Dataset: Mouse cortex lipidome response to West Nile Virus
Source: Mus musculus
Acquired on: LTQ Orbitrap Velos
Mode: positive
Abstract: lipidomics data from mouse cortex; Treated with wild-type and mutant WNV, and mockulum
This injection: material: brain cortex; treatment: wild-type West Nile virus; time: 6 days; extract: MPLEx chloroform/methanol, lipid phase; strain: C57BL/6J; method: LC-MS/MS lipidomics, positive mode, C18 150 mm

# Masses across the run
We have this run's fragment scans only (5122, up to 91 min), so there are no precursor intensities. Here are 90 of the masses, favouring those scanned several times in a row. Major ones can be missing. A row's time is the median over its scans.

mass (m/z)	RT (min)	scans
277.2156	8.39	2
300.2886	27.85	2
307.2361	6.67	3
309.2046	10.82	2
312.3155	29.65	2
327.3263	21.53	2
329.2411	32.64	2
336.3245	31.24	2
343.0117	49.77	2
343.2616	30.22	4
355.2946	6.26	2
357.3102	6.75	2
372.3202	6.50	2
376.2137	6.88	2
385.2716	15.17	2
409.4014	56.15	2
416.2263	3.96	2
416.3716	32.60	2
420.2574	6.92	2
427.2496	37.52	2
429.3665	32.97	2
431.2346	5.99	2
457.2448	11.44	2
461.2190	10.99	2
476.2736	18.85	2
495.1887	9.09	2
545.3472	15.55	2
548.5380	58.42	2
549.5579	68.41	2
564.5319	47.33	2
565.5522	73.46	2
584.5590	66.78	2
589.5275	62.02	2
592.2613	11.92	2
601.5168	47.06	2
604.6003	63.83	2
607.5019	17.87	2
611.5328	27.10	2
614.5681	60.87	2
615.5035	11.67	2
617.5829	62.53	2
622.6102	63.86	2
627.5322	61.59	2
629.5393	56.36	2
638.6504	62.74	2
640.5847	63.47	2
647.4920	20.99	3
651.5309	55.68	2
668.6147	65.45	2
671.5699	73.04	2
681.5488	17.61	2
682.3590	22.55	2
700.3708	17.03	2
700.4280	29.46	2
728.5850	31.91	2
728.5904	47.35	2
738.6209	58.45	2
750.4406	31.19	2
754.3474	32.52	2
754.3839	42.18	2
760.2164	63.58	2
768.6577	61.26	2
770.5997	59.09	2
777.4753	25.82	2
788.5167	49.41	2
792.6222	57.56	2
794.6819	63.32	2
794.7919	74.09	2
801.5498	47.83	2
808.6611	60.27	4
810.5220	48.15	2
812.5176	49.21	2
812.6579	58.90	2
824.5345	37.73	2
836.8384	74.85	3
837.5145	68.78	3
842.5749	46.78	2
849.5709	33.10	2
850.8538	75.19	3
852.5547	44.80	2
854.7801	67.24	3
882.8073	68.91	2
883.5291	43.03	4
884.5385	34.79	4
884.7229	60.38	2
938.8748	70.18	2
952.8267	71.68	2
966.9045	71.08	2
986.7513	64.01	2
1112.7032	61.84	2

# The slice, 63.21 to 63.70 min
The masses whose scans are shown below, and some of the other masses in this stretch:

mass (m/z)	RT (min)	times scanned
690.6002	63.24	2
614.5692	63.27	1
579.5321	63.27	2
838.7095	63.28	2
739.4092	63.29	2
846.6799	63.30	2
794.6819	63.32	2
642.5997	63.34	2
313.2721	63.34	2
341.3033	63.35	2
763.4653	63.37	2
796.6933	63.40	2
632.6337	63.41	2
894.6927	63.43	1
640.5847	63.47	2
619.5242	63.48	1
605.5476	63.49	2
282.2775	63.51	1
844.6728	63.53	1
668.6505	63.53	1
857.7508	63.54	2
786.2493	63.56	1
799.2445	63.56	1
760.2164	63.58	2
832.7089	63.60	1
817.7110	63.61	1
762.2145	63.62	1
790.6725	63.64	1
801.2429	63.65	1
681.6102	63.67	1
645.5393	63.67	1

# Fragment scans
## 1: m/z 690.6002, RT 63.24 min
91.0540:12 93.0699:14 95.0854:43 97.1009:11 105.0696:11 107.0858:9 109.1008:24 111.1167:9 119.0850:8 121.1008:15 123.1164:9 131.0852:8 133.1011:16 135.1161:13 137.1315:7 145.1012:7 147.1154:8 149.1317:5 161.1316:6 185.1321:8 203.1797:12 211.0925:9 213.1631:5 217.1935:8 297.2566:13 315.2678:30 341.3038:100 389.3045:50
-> Ion formula probably C43H80NO5+.
Peaks: m/z 91.0540 C7H7+; m/z 93.0699 C7H9+; m/z 95.0854 C7H11+; m/z 97.1009 C7H13+; m/z 105.0696 C8H9+; m/z 107.0858 C8H11+; m/z 109.1008 C8H13+; m/z 111.1167 C8H15+; m/z 119.0850 C9H11+; m/z 121.1008 C9H13+; m/z 123.1164 C9H15+; m/z 131.0852 C10H11+; m/z 133.1011 C10H13+; m/z 135.1161 C10H15+; m/z 137.1315 C10H17+; m/z 145.1012 C11H13+; m/z 149.1317 C11H17+; m/z 161.1316 C12H17+; m/z 185.1321 C14H17+; m/z 203.1797 C15H23+; m/z 213.1631 C16H21+; m/z 217.1935 C16H25+; m/z 297.2566 C22H33+; m/z 315.2678 C22H35O+; m/z 341.3038 C21H41O3+; m/z 389.3045 C25H41O3+

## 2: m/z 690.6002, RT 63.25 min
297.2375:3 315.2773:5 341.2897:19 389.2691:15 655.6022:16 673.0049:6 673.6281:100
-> Ion formula probably C43H80NO5+. A better scan would help confirm this. Some main peaks are unassigned, so the spectrum may be mixed.

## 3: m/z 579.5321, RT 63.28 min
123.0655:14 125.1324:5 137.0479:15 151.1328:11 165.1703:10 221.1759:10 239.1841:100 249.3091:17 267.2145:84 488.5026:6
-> The ion is C37H71O4+. A better scan would help confirm this.

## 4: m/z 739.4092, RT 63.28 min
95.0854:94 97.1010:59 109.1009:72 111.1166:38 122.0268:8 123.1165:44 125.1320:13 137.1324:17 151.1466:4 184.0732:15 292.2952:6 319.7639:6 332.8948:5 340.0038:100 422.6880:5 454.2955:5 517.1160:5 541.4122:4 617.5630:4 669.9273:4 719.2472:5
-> Low-mass fragments fit 137.1324 C10H17+, 125.1320 C9H17+, 123.1165 C9H15+, 111.1166 C8H15+, 109.1009 C8H13+, 97.1010 C7H13+, 95.0854 C7H11+.

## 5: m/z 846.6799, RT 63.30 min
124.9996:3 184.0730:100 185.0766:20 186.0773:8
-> Probably PC 40:1, C48H94NO8P, as [M+H]+. The selected precursor is its M+2 isotope peak. (p = 0.81)

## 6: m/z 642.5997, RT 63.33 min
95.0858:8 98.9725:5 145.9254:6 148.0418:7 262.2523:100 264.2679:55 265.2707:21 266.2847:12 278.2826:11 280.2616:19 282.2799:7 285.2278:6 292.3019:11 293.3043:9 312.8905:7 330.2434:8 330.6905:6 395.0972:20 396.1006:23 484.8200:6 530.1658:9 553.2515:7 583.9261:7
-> Ion formula probably C39H80NO5+. A better scan would help confirm this. (p = 0.83).
Peaks: m/z 95.0858 C7H11+; m/z 262.2523 C18H32N+; m/z 264.2679 C18H34N+; m/z 266.2847 C18H36N+; m/z 278.2826 C19H36N+; m/z 280.2616 C18H34NO+

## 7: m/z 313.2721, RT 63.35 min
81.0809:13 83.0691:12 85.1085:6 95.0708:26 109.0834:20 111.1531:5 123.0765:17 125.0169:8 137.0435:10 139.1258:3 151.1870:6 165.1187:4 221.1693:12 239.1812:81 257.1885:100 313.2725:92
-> The ion is C19H37O3+. A better scan would help confirm this. Some main peaks are unassigned, so the spectrum may be mixed.

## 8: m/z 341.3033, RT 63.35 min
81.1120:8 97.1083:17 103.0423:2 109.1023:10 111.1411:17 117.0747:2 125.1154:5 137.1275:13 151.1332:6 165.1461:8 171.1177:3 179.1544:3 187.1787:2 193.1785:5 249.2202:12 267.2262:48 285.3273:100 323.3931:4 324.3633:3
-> The ion is C21H41O3+. A better scan would help confirm this.

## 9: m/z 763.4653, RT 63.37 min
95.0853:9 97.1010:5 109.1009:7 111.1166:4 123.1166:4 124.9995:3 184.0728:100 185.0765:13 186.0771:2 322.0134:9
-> Low-mass fragments fit 109.1009 C8H13+, 97.1010 C7H13+, 95.0853 C7H11+.

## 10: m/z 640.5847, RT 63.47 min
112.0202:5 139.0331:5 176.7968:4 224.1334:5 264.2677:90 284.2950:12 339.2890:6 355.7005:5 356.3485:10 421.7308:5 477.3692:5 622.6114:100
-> Ion formula probably C39H78NO5+. A better scan would help confirm this. (p = 0.88).
Peaks: m/z 264.2677 C18H34N+; m/z 284.2950 C18H38NO+; m/z 339.2890 C21H39O3+

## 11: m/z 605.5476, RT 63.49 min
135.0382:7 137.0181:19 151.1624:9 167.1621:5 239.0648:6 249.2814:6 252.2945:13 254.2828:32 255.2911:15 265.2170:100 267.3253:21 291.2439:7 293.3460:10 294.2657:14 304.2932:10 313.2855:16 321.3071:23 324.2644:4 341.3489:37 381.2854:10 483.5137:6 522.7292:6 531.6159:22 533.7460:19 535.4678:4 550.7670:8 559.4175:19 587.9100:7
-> Ion formula probably C39H73O4+.

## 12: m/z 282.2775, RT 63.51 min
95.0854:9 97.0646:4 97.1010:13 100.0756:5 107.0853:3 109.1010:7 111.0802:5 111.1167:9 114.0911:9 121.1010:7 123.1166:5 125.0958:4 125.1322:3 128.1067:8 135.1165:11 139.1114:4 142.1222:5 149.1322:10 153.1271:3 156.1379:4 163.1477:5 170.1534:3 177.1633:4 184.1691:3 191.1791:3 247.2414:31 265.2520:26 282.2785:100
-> Tentatively the lipid FA 18:1 amide (C18H35NO, [M+H]+). (p = 0.50).
Peaks: m/z 95.0854 C7H11+ (loss of C11H25NO); m/z 97.0646 C6H9O+ (loss of C12H27N); m/z 97.1010 C7H13+ (loss of C11H23NO); m/z 100.0756 C5H10NO+ (loss of C13H26); m/z 107.0853 C8H11+; m/z 109.1010 C8H13+ (loss of C10H23NO); m/z 111.0802 C7H11O+ (loss of C11H25N); m/z 111.1167 C8H15+ (loss of C10H21NO); m/z 114.0911 C6H12NO+ (loss of C12H24); m/z 121.1010 C9H13+; m/z 123.1166 C9H15+ (loss of C9H21NO); m/z 125.0958 C8H13O+ (loss of C10H23N); m/z 125.1322 C9H17+ (loss of C9H19NO); m/z 128.1067 C7H14NO+ (loss of C11H22); m/z 135.1165 C10H15+; m/z 139.1114 C9H15O+ (loss of C9H21N); m/z 142.1222 C8H16NO+ (loss of C10H20); m/z 149.1322 C11H17+; m/z 153.1271 C10H17O+ (loss of C8H19N); m/z 156.1379 C9H18NO+ (loss of C9H18); m/z 170.1534 C10H20NO+ (loss of C8H16); m/z 184.1691 C11H22NO+ (loss of C7H14); m/z 247.2414 C18H31+ (loss of H2O + NH3); m/z 265.2520 C18H33O+ (loss of NH3); m/z 282.2785 C18H36NO+ (precursor)

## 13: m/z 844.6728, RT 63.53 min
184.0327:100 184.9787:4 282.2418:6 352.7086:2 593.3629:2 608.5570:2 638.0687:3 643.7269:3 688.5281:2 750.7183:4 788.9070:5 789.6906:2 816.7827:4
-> Ion formula probably C48H95NO8P+. A better scan would help confirm this.

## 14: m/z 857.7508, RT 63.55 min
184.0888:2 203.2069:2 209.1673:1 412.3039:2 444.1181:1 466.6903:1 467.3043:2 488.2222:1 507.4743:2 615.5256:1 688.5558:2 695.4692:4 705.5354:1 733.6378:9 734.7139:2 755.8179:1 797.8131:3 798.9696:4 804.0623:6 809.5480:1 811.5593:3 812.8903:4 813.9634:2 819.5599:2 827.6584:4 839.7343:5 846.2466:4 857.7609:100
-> Tentatively the lipid HexCer 44:1;O2 (C50H97NO8, [M+NH4]+).

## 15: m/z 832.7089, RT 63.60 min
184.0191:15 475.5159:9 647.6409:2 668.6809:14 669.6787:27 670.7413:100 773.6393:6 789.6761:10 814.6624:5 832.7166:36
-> Ion formula probably C48H96NO9+. The selected precursor is its M+2 isotope peak.

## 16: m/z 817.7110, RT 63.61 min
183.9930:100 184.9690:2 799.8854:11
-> Ion formula probably C47H98N2O6P+. A better scan would help confirm this.

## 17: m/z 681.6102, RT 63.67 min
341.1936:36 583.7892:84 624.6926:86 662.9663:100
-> Likely inorganic or metal-containing ion. (p = 0.65)

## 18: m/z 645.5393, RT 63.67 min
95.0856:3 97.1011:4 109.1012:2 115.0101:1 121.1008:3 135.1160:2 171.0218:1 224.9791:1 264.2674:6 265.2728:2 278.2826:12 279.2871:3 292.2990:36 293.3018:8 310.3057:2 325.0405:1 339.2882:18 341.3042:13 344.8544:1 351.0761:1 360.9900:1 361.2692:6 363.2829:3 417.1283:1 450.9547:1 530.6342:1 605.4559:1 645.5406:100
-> Ion formula probably C39H74NaO5+. This ion alone may not settle the call.

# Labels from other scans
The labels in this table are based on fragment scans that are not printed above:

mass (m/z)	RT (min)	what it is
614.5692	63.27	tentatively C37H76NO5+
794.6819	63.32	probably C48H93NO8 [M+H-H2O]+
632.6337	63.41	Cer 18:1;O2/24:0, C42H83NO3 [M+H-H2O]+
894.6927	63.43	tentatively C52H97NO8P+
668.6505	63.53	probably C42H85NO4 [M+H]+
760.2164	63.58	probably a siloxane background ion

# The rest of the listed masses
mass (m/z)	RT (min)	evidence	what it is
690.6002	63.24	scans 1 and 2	tentatively C43H80NO5+
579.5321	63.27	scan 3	probably C37H71O4+
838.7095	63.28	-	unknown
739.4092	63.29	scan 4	unknown
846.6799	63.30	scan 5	perhaps an isotope peak of C48H95NO8P+
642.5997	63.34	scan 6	tentatively C39H80NO5+
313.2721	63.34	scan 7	probably C19H37O3+ (the spectrum may be mixed)
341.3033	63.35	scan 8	probably C21H41O3+
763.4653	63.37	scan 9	unknown
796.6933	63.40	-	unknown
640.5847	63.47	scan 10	tentatively C39H78NO5+
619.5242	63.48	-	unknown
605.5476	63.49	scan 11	tentatively C39H73O4+
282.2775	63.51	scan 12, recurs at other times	tentatively FA 18:1 amide, C18H35NO [M+H]+, usually a lab contaminant (perhaps background, or a peak's tail)
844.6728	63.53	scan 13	tentatively C48H95NO8P+
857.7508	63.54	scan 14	tentatively HexCer 44:1;O2, C50H97NO8 [M+NH4]+
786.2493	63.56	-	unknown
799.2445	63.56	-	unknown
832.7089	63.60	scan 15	perhaps an isotope peak of C48H96NO9+
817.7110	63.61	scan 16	tentatively C47H98N2O6P+
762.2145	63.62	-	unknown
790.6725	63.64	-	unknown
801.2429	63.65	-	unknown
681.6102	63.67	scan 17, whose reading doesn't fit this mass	unknown
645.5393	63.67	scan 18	tentatively C39H74NaO5+